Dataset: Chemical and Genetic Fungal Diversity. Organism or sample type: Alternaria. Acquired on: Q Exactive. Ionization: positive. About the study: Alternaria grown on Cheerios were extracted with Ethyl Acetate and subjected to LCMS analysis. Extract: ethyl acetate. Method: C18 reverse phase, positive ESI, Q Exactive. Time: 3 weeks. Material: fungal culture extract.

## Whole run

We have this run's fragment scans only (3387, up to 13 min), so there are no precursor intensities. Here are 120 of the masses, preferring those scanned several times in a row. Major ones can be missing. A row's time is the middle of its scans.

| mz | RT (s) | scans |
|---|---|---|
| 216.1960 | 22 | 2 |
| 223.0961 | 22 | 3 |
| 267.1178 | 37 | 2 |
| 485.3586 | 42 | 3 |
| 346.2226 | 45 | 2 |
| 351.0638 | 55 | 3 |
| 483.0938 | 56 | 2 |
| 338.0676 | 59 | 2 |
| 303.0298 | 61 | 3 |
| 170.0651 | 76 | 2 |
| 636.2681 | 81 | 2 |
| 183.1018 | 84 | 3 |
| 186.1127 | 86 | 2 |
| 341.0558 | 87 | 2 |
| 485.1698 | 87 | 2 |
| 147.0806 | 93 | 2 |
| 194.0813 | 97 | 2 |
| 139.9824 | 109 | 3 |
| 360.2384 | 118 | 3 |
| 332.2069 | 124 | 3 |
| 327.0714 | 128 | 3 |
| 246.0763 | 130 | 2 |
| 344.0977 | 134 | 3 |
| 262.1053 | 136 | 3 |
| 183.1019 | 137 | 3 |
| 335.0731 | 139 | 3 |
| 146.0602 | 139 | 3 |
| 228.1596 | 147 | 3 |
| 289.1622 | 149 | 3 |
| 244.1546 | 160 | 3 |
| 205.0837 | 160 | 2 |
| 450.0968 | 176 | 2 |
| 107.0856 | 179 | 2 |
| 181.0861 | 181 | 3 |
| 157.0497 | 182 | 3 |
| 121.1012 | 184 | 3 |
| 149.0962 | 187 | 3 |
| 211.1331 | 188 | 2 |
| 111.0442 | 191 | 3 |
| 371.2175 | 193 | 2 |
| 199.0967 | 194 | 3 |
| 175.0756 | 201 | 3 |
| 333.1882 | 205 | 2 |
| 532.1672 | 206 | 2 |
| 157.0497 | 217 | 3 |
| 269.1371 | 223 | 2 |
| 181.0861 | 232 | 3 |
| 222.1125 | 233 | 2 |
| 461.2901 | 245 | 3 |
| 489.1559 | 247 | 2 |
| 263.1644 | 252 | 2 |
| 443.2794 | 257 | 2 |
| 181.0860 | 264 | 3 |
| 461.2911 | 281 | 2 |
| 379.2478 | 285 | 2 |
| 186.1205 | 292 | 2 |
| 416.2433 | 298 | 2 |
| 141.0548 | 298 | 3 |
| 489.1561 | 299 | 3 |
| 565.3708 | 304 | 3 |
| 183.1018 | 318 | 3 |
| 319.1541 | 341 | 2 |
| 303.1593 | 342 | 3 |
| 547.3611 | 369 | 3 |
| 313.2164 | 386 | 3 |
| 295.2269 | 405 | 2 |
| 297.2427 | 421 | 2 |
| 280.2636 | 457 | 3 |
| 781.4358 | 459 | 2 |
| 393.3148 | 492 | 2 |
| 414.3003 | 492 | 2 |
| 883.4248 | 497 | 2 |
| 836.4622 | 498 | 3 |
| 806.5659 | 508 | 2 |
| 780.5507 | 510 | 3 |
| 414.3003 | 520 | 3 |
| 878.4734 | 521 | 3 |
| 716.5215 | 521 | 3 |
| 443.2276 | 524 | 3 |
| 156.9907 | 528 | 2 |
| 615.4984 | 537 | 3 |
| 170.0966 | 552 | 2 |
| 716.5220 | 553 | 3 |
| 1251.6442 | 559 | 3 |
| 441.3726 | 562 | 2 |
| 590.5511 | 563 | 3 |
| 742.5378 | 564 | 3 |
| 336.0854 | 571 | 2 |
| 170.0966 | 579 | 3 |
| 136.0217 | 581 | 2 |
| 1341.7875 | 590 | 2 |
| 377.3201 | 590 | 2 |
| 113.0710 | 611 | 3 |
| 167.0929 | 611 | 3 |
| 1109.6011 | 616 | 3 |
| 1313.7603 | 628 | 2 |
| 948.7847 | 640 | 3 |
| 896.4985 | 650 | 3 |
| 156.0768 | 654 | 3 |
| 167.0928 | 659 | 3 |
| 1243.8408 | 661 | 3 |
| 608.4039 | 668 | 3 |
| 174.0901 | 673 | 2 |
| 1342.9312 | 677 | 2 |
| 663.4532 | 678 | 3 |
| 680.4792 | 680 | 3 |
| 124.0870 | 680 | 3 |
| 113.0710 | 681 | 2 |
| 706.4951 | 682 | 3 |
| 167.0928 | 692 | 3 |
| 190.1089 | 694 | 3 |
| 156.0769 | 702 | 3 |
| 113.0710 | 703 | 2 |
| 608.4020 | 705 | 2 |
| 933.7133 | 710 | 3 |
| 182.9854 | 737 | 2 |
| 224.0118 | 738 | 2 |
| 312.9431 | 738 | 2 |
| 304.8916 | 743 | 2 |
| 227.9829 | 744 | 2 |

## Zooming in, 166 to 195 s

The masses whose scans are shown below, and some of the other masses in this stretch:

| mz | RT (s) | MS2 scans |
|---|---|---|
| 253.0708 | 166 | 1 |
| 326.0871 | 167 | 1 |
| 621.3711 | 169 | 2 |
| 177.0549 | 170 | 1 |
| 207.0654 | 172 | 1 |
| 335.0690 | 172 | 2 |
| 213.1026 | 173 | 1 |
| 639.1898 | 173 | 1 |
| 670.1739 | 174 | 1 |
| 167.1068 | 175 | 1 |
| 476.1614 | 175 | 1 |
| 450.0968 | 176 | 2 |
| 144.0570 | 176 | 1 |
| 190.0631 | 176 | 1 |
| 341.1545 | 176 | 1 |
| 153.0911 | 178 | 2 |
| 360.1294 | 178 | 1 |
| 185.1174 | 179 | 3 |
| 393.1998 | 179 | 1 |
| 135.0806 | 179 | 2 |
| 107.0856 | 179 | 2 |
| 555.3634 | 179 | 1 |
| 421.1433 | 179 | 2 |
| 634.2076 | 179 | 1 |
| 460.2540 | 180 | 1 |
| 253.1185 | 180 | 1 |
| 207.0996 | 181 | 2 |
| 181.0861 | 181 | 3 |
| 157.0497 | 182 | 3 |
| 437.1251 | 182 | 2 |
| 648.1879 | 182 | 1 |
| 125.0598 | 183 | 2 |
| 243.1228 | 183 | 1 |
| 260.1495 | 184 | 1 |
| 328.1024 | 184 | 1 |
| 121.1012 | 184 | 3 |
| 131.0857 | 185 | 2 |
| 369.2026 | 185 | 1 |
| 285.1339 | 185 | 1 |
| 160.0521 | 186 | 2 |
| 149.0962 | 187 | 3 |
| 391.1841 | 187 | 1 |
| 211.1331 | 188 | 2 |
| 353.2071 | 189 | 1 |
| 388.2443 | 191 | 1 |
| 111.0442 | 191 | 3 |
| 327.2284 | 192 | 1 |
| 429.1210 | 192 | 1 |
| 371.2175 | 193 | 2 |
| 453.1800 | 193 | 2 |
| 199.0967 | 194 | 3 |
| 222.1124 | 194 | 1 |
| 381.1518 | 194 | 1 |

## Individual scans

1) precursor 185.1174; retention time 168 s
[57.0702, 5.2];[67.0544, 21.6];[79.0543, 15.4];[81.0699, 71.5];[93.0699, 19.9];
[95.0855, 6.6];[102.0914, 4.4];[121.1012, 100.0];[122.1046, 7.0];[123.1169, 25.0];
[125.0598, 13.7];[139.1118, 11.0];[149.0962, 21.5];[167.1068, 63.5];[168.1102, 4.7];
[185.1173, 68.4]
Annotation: C10H17O3+; most likely C10H16O3 as [M+H]+. No structure assigned. Estimated probability 0.94.
Annotated peaks:
  185.1173 precursor
  167.1068 C10H15O2+ loss of H2O
  149.0962 C10H13O+ loss of 2 H2O
  139.1118 C9H15O+ loss of CH2O2
  125.0598 C7H9O2+ loss of C3H8O
  123.1169 C9H15+ loss of CH2O3
  121.1012 C9H13+ loss of CH2O2 + H2O
  95.0855 C7H11+ loss of C3H6O3
  93.0699 C7H9+ loss of C3H8O3
  81.0699 C6H9+ loss of C4H8O3
  79.0543 C6H7+ loss of C4H10O3
  67.0544 C5H7+ loss of C5H10O3
  57.0702 C4H9+ loss of C6H8O3

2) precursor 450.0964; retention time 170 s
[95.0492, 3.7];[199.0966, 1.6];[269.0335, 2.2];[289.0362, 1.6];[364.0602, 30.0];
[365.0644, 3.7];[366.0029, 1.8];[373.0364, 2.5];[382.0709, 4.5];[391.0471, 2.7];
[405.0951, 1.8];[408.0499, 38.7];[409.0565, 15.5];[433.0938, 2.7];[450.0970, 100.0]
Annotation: Tentative formulas, best first: C19H20N3O8S+ 0.85. If right, neutral C19H19N3O8S, [M+H]+. Assuming C19H20N3O8S+: fragments: 408.0499 C16H14N3O8S+, 382.0709 C15H16N3O7S+, 366.0029 C13H8N3O8S+, 364.0602 C15H14N3O6S+, 269.0335 C8H13O8S+, 199.0966 C10H15O4+, 95.0492 C6H7O+. Precursor loses C3H6 to 408.0499.

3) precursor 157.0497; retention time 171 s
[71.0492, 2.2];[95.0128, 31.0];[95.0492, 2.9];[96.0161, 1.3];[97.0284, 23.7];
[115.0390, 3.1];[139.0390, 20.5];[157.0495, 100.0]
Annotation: Ion formula C7H9O4+; adduct and structure open. Estimated probability 1.00.
Annotated peaks:
  157.0495 precursor
  139.0390 C7H7O3+ loss of H2O
  115.0390 C5H7O3+ loss of C2H2O
  97.0284 C5H5O2+ loss of C2H4O2
  95.0492 C6H7O+ loss of CH2O3
  95.0128 C5H3O2+ loss of C2H6O2
  71.0492 C4H7O+ loss of C3H2O3

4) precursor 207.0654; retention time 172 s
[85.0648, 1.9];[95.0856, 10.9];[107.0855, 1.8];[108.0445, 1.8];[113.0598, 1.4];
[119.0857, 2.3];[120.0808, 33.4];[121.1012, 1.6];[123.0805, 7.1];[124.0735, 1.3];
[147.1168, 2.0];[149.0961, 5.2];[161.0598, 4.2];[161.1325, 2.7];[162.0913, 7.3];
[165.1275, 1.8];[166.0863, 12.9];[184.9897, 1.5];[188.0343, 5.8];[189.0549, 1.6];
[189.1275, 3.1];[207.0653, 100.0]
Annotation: Precursor loses CH2O2 to 161.0598. Small ions: 119.0857 C9H11+, 85.0648 C5H9O+.

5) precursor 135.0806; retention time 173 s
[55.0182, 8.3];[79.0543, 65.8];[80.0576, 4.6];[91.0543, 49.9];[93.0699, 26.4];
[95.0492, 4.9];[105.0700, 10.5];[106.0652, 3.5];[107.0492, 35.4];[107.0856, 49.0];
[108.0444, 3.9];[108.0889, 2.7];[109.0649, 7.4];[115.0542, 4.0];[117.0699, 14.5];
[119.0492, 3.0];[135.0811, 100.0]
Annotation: Ion formula C9H11O+; adduct and structure open. Estimated probability 1.00.
Annotated peaks:
  135.0811 precursor
  119.0492 C8H7O+ loss of CH4
  117.0699 C9H9+ loss of H2O
  109.0649 C7H9O+ loss of C2H2
  107.0856 C8H11+ loss of CO
  107.0492 C7H7O+ loss of C2H4
  105.0700 C8H9+ loss of CH2O
  95.0492 C6H7O+ loss of C3H4
  93.0699 C7H9+ loss of C2H2O
  91.0543 C7H7+ loss of C2H4O
  79.0543 C6H7+ loss of C3H4O
  55.0182 C3H3O+ loss of C6H8

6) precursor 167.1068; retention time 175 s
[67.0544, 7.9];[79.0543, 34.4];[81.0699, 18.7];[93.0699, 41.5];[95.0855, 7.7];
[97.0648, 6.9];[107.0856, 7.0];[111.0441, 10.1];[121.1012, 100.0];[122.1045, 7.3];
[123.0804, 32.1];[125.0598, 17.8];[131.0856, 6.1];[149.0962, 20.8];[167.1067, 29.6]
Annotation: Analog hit: FA 9:2 | [M+H]+ | delta +12.0000 | +C. That gives C10H14O2 ([M+H]+). The scaffold is a hypothesis.
Annotated peaks:
  167.1067 precursor
  149.0962 C10H13O+ loss of H2O
  131.0856 C10H11+ loss of 2 H2O
  125.0598 C7H9O2+ loss of C3H6
  123.0804 C8H11O+ loss of C2H4O
  121.1012 C9H13+ loss of CH2O2
  111.0441 C6H7O2+ loss of C4H8
  107.0856 C8H11+ loss of C2H4O2
  97.0648 C6H9O+ loss of C4H6O
  95.0855 C7H11+ loss of C3H4O2
  93.0699 C7H9+ loss of C3H6O2
  81.0699 C6H9+ loss of C4H6O2
  79.0543 C6H7+ loss of C4H8O2
  67.0544 C5H7+ loss of C5H8O2

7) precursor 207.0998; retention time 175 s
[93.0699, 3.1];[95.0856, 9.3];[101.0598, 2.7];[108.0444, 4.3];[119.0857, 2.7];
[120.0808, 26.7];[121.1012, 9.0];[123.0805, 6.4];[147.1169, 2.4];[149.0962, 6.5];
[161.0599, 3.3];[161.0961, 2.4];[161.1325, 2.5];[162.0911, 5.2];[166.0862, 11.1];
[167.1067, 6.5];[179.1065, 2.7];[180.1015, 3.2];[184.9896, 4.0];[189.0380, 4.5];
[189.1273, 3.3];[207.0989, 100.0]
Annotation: Small ions: 162.0911 C10H12NO+, 149.0962 C10H13O+, 147.1169 C11H15+, 123.0805 C8H11O+, 121.1012 C9H13+, 119.0857 C9H11+, 101.0598 C5H9O2+, 95.0856 C7H11+, 93.0699 C7H9+.

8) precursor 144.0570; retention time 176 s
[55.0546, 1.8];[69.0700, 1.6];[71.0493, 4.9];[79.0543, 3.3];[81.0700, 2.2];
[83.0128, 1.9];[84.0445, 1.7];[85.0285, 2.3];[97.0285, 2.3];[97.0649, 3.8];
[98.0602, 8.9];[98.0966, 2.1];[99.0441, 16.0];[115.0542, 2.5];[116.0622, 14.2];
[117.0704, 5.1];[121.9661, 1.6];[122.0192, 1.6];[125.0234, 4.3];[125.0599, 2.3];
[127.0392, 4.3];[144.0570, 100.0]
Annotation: Precursor loses CO to 116.0622. Small ions: 115.0542 C9H7+, 81.0700 C6H9+, 79.0543 C6H7+, 69.0700 C5H9+, 55.0546 C4H7+.

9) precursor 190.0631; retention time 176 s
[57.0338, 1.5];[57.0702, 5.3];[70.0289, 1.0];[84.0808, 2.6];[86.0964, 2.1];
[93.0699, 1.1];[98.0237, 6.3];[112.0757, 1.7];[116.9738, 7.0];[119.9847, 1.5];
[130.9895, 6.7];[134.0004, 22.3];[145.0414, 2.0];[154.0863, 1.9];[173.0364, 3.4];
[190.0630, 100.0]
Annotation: C8H13ClNO2+; most likely C8H12ClNO2 as [M+H]+. No structure assigned. Estimated probability 0.86.
Annotated peaks:
  190.0630 precursor
  173.0364 C8H10ClO2+ loss of NH3
  154.0863 C8H12NO2+ loss of HCl
  145.0414 C7H10ClO+ loss of CH3NO
  134.0004 C4H5ClNO2+ loss of C4H8
  130.9895 C5H4ClO2+ loss of C3H9N
  119.9847 C3H3ClNO2+ loss of C5H10
  116.9738 C4H2ClO2+ loss of C4H11N
  112.0757 C6H10NO+ loss of C2H3ClO
  98.0237 C4H4NO2+ loss of C4H9Cl
  93.0699 C7H9+ loss of CH4ClNO2
  86.0964 C5H12N+ loss of C3HClO2
  84.0808 C5H10N+ loss of C3H3ClO2
  70.0289 C3H4NO+ loss of C5H9ClO
  57.0702 C4H9+ loss of C4H4ClNO2
  57.0338 C3H5O+ loss of C5H8ClNO

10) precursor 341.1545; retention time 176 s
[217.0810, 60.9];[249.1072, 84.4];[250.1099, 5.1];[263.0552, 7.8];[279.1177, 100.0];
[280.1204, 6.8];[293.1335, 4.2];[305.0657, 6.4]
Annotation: C11H22N6NaO5+; most likely C11H22N6O5 as [M+Na]+. No structure assigned. Estimated probability 0.77.
Structure candidates for C11H22N6O5 [M+Na]+, most likely first:
  0.20 COCNc1nc(N(CO)COC)nc(N(CO)COC)n1
  0.17 COCN(CO)c1nc(NCO)nc(N(COC)COC)n1
  0.63 not listed
Annotated peaks:
  293.1335 C10H18N6NaO3+ loss of CH4O2
  279.1177 C9H16N6NaO3+ loss of C2H6O2
  249.1072 C8H14N6NaO2+ loss of C3H8O3
  217.0810 C6H11N5O4+•

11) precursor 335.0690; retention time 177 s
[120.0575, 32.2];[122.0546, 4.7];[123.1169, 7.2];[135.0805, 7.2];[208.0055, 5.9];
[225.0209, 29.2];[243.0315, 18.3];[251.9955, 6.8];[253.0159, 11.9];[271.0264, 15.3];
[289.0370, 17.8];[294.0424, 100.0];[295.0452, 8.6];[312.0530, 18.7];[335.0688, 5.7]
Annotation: Small ions: 135.0805 C9H11O+, 123.1169 C9H15+.

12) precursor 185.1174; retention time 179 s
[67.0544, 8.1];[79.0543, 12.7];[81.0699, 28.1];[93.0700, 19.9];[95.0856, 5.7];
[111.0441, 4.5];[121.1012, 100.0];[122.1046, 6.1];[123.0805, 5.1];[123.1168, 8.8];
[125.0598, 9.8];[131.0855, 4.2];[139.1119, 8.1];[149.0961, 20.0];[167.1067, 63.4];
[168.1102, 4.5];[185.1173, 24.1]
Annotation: Ion formula C10H17O3+; adduct and structure open. Estimated probability 1.00.
Annotated peaks:
  185.1173 precursor
  167.1067 C10H15O2+ loss of H2O
  149.0961 C10H13O+ loss of 2 H2O
  139.1119 C9H15O+ loss of CH2O2
  131.0855 C10H11+ loss of 3 H2O
  125.0598 C7H9O2+ loss of C3H8O
  123.1168 C9H15+ loss of CH2O3
  123.0805 C8H11O+ loss of C2H6O2
  121.1012 C9H13+ loss of CH2O2 + H2O
  111.0441 C6H7O2+ loss of C4H10O
  95.0856 C7H11+ loss of C3H6O3
  93.0700 C7H9+ loss of C3H8O3
  81.0699 C6H9+ loss of C4H8O3
  79.0543 C6H7+ loss of C4H10O3
  67.0544 C5H7+ loss of C5H10O3

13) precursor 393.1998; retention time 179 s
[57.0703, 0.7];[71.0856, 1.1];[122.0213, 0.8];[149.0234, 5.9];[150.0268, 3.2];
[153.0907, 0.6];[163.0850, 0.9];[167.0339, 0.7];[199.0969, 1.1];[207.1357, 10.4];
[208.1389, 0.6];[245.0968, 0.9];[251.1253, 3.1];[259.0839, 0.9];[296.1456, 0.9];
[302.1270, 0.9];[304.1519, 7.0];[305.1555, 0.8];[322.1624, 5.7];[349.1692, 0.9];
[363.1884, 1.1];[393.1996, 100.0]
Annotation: Tentative composition C18H30N2NaO6+. Estimated probability 0.82.
Annotated peaks:
  393.1996 precursor
  363.1884 C17H28N2NaO5+ loss of CH2O
  322.1624 C15H25NNaO5+ loss of C3H5NO
  304.1519 C15H23NNaO4+ loss of C3H7NO2
  251.1253 C12H20NaO4+ loss of C6H10N2O2
  207.1357 C11H20NaO2+ loss of C7H10N2O4
  199.0969 C10H15O4+ loss of C8H15N2NaO2
  167.0339 C8H7O4+
  163.0850 C7H12N2NaO+
  153.0907 C9H13O2+
  149.0234 C8H5O3+
  122.0213 C4H5NNaO2+
  71.0856 C5H11+
  57.0703 C4H9+

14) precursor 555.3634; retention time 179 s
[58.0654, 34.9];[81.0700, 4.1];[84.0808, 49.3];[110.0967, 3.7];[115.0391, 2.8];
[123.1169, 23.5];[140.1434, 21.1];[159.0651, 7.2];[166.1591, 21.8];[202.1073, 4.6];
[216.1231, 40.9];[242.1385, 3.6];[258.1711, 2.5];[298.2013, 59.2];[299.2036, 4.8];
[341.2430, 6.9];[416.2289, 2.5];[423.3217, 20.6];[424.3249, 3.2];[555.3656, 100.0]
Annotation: C29H51N2O8+; most likely C29H50N2O8 as [M+H]+. No structure assigned. Estimated probability 0.90.
Annotated peaks:
  555.3656 precursor
  423.3217 C24H43N2O4+ loss of C5H8O4
  416.2289 C20H34NO8+ loss of C9H17N
  341.2430 C18H33N2O4+
  298.2013 C16H28NO4+
  258.1711 C13H24NO4+
  242.1385 C12H20NO4+
  216.1231 C10H18NO4+
  202.1073 C9H16NO4+
  166.1591 C11H20N+
  159.0651 C7H11O4+
  140.1434 C9H18N+
  123.1169 C9H15+
  115.0391 C5H7O3+
  110.0967 C7H12N+
  84.0808 C5H10N+
  81.0700 C6H9+
  58.0654 C3H8N+

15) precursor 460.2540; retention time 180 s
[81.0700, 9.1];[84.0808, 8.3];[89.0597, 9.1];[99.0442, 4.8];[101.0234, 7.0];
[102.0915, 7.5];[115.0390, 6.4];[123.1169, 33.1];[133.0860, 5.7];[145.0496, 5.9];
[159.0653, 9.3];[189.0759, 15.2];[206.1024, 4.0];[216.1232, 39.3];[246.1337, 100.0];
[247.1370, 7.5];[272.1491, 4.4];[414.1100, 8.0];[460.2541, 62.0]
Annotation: C22H38NO9+; most likely C22H37NO9 as [M+H]+. No structure assigned. Estimated probability 0.85.
Structure candidates for C22H37NO9 [M+H]+, most likely first:
  0.20 COC(=O)CCC(=O)OC1CC(C)(C)N(CCOC(=O)CCC(=O)OCCO)C(C)(C)C1 (in silico)
  0.80 not listed
Annotated peaks:
  460.2541 precursor
  272.1491 C13H22NO5+ loss of C9H16O4
  246.1337 C11H20NO5+
  216.1232 C10H18NO4+
  206.1024 C8H16NO5+
  189.0759 C8H13O5+
  159.0653 C7H11O4+
  145.0496 C6H9O4+
  133.0860 C6H13O3+
  123.1169 C9H15+
  115.0390 C5H7O3+
  102.0915 C5H12NO+
  101.0234 C4H5O3+
  99.0442 C5H7O2+
  89.0597 C4H9O2+
  84.0808 C5H10N+
  81.0700 C6H9+

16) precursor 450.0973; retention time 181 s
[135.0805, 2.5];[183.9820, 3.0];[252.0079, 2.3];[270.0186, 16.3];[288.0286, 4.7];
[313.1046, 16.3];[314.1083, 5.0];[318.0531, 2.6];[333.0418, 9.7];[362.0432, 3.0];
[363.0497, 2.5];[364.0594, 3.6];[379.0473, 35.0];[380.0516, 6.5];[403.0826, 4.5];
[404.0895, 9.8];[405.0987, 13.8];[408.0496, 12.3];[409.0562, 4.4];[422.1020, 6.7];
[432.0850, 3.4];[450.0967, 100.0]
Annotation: The ion is best explained as C20H13FN7O5+.
Annotated peaks:
  450.0967 precursor
  432.0850 C20H11FN7O4+ loss of H2O
  422.1020 C19H13FN7O4+ loss of CO
  409.0562 C17H8FN7O5+•
  405.0987 C19H12FN7O3+•
  404.0895 C19H11FN7O3+ loss of CH2O2
  403.0826 C19H10FN7O3+•

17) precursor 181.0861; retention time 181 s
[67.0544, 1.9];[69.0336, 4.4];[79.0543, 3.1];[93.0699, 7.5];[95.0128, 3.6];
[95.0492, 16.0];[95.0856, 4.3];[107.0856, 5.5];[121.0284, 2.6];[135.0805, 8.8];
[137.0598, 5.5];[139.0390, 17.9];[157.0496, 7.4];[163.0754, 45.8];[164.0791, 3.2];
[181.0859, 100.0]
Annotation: Ion formula C10H13O3+; adduct and structure open. Estimated probability 1.00.
Annotated peaks:
  181.0859 precursor
  163.0754 C10H11O2+ loss of H2O
  139.0390 C7H7O3+ loss of C3H6
  137.0598 C8H9O2+ loss of C2H4O
  135.0805 C9H11O+ loss of CH2O2
  121.0284 C7H5O2+ loss of C3H8O
  107.0856 C8H11+ loss of C2H2O3
  95.0856 C7H11+ loss of C3H2O3
  95.0492 C6H7O+ loss of C4H6O2
  95.0128 C5H3O2+ loss of C5H10O
  93.0699 C7H9+ loss of C3H4O3
  79.0543 C6H7+ loss of C4H6O3
  69.0336 C4H5O+ loss of C6H8O2
  67.0544 C5H7+ loss of C5H6O3

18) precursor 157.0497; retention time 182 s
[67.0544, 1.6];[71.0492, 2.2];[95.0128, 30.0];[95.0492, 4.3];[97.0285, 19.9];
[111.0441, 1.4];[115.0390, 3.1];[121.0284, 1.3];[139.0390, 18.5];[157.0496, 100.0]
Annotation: Ion formula C7H9O4+; adduct and structure open. Estimated probability 1.00.
Annotated peaks:
  157.0496 precursor
  139.0390 C7H7O3+ loss of H2O
  121.0284 C7H5O2+ loss of 2 H2O
  115.0390 C5H7O3+ loss of C2H2O
  111.0441 C6H7O2+ loss of CH2O2
  97.0285 C5H5O2+ loss of C2H4O2
  95.0492 C6H7O+ loss of CH2O3
  95.0128 C5H3O2+ loss of C2H6O2
  71.0492 C4H7O+ loss of C3H2O3
  67.0544 C5H7+ loss of C2H2O4

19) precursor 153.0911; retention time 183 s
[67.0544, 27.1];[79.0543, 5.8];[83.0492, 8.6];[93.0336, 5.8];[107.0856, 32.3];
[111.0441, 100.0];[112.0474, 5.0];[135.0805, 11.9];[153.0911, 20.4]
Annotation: Ion formula C9H13O2+; adduct and structure open. Estimated probability 0.99.
Annotated peaks:
  153.0911 precursor
  135.0805 C9H11O+ loss of H2O
  111.0441 C6H7O2+ loss of C3H6
  107.0856 C8H11+ loss of CH2O2
  93.0336 C6H5O+ loss of C3H8O
  83.0492 C5H7O+ loss of C4H6O
  79.0543 C6H7+ loss of C3H6O2
  67.0544 C5H7+ loss of C4H6O2

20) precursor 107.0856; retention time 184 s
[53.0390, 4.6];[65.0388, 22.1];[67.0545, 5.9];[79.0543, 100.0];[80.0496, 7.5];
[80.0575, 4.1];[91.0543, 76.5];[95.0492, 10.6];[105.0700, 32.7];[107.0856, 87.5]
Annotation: Ion formula C8H11+; adduct and structure open. Estimated probability 1.00.
Annotated peaks:
  107.0856 precursor
  91.0543 C7H7+ loss of CH4
  79.0543 C6H7+ loss of C2H4
  67.0545 C5H7+ loss of C3H4
  65.0388 C5H5+ loss of C3H6
  53.0390 C4H5+ loss of C4H6

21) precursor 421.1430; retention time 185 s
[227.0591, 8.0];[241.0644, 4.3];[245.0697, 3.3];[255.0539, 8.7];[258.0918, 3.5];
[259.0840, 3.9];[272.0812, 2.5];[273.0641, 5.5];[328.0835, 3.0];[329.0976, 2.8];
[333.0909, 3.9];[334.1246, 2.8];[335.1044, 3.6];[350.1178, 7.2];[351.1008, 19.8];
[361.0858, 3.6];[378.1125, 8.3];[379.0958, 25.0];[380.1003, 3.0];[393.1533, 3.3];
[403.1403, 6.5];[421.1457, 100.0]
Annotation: Precursor loses C3H6 to 379.0958.

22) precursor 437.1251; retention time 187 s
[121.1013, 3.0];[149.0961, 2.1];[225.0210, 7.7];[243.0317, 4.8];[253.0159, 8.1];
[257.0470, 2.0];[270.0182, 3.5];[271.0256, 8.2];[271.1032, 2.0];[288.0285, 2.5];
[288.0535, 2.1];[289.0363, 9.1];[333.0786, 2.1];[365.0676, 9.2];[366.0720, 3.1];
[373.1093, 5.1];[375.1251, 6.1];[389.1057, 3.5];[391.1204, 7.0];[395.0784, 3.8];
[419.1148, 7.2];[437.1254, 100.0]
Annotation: Tentative formulas, best first: C25H17N4O4+ 0.58. If right, neutral C25H16N4O4, [M+H]+. Assuming C25H17N4O4+: assigned product ions: 419.1148 C25H15N4O3+, 391.1204 C24H15N4O2+, 375.1251 C24H15N4O+, 373.1093 C24H13N4O+. Precursor loses H2O to 419.1148, C3H6 to 395.0784, CH2O2 to 391.1204, CH2O2 + H2O to 373.1093.

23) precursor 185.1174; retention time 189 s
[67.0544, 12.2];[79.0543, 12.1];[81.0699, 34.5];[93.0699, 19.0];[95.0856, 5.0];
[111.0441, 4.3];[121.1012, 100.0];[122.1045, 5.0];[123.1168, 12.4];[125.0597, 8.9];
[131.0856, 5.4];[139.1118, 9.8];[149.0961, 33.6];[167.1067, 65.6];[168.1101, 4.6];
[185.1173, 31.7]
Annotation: Ion formula C10H17O3+; adduct and structure open. Estimated probability 1.00.
Annotated peaks:
  185.1173 precursor
  167.1067 C10H15O2+ loss of H2O
  149.0961 C10H13O+ loss of 2 H2O
  139.1118 C9H15O+ loss of CH2O2
  131.0856 C10H11+ loss of 3 H2O
  125.0597 C7H9O2+ loss of C3H8O
  123.1168 C9H15+ loss of CH2O3
  121.1012 C9H13+ loss of CH2O2 + H2O
  111.0441 C6H7O2+ loss of C4H10O
  95.0856 C7H11+ loss of C3H6O3
  93.0699 C7H9+ loss of C3H8O3
  81.0699 C6H9+ loss of C4H8O3
  79.0543 C6H7+ loss of C4H10O3
  67.0544 C5H7+ loss of C5H10O3

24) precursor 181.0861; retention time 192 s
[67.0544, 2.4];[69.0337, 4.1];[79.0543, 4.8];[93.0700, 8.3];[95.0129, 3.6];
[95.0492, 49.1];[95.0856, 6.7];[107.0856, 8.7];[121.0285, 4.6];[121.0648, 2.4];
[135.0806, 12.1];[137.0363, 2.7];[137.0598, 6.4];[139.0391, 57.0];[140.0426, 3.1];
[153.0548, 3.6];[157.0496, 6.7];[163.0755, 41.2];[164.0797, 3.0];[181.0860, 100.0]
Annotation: Ion formula C10H13O3+; adduct and structure open. Estimated probability 1.00.
Annotated peaks:
  181.0860 precursor
  163.0755 C10H11O2+ loss of H2O
  153.0548 C8H9O3+ loss of C2H4
  139.0391 C7H7O3+ loss of C3H6
  137.0598 C8H9O2+ loss of C2H4O
  135.0806 C9H11O+ loss of CH2O2
  121.0648 C8H9O+ loss of C2H4O2
  121.0285 C7H5O2+ loss of C3H8O
  107.0856 C8H11+ loss of C2H2O3
  95.0856 C7H11+ loss of C3H2O3
  95.0492 C6H7O+ loss of C4H6O2
  95.0129 C5H3O2+ loss of C5H10O
  93.0700 C7H9+ loss of C3H4O3
  79.0543 C6H7+ loss of C4H6O3
  69.0337 C4H5O+ loss of C6H8O2
  67.0544 C5H7+ loss of C5H6O3

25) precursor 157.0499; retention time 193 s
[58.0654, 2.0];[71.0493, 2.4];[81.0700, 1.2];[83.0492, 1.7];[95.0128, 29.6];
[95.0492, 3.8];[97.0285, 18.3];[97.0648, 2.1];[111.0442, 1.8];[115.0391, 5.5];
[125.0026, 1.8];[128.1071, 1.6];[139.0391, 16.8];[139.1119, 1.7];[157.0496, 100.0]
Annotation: Ion formula C7H9O4+; adduct and structure open. Estimated probability 1.00.
Annotated peaks:
  157.0496 precursor
  139.0391 C7H7O3+ loss of H2O
  115.0391 C5H7O3+ loss of C2H2O
  111.0442 C6H7O2+ loss of CH2O2
  97.0285 C5H5O2+ loss of C2H4O2
  95.0492 C6H7O+ loss of CH2O3
  95.0128 C5H3O2+ loss of C2H6O2
  83.0492 C5H7O+ loss of C2H2O3
  71.0493 C4H7O+ loss of C3H2O3

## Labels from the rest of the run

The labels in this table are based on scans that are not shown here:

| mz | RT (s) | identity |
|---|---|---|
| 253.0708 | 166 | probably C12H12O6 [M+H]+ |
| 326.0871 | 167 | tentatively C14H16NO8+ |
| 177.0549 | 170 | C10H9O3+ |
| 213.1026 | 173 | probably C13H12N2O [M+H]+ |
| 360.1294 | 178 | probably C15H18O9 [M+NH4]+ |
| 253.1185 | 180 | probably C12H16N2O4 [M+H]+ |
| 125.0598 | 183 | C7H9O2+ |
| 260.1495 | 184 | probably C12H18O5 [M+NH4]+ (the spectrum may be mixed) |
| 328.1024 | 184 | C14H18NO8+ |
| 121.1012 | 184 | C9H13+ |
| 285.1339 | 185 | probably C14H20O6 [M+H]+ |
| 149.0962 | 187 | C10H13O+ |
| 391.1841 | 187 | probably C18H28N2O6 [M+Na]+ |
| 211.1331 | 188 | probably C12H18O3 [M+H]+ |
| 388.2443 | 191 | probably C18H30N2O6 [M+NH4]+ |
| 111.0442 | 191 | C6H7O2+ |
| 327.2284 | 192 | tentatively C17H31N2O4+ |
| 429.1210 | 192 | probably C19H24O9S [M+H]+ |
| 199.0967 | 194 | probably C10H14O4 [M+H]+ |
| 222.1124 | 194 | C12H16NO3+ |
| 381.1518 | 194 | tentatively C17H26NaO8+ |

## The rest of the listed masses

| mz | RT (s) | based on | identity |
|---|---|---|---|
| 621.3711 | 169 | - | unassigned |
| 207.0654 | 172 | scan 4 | unassigned |
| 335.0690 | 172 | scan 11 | unassigned |
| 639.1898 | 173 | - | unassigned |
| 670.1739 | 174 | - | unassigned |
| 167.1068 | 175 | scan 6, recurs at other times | probably C10H14O2 [M+H]+ (perhaps background, or a peak's tail) |
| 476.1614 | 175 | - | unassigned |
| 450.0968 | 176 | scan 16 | C20H13FN7O5+ |
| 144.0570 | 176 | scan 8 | unassigned |
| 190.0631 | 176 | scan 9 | probably C8H12ClNO2 [M+H]+ |
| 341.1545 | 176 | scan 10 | probably C11H22N6O5 [M+Na]+ |
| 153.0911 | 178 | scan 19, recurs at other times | C9H13O2+ (perhaps background, or a peak's tail) |
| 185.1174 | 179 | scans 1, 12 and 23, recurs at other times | probably C10H16O3 [M+H]+ (perhaps background, or a peak's tail) |
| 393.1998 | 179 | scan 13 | tentatively C18H30N2NaO6+ |
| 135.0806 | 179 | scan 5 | C9H11O+ |
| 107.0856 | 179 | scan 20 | C8H11+ |
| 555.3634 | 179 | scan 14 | probably C29H50N2O8 [M+H]+ |
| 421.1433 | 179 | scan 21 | unassigned |
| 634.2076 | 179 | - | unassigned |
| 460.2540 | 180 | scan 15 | probably C22H37NO9 [M+H]+ |
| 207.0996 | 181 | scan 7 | unassigned |
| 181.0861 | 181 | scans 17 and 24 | C10H13O3+ |
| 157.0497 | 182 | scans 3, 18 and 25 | C7H9O4+ |
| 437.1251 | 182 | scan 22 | unassigned |
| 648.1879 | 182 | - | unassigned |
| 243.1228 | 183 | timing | probably [M+H]+ of the molecule that gives 260.1495 (C12H18O5) |
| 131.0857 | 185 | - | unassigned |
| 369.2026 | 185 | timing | probably [M+H]+ of the molecule that gives 391.1841 (C18H28N2O6) |
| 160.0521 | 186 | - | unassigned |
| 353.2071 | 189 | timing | probably [M+H-H2O]+ of the molecule that gives 388.2443 (C18H30N2O6) |
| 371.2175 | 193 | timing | probably [M+H]+ of the molecule that gives 388.2443 (C18H30N2O6) |
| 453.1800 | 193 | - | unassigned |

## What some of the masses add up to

- At 184 s, 2 masses probably come from one molecule, C12H18O5: 260.1495 [M+NH4]+ and 243.1228 [M+H]+.
- At 187 s, 2 masses probably come from one molecule, C18H28N2O6: 391.1841 [M+Na]+ and 369.2026 [M+H]+.
- At 191 s, 3 masses probably come from one molecule, C18H30N2O6: 388.2443 [M+NH4]+, 371.2175 [M+H]+ and 353.2071 [M+H-H2O]+.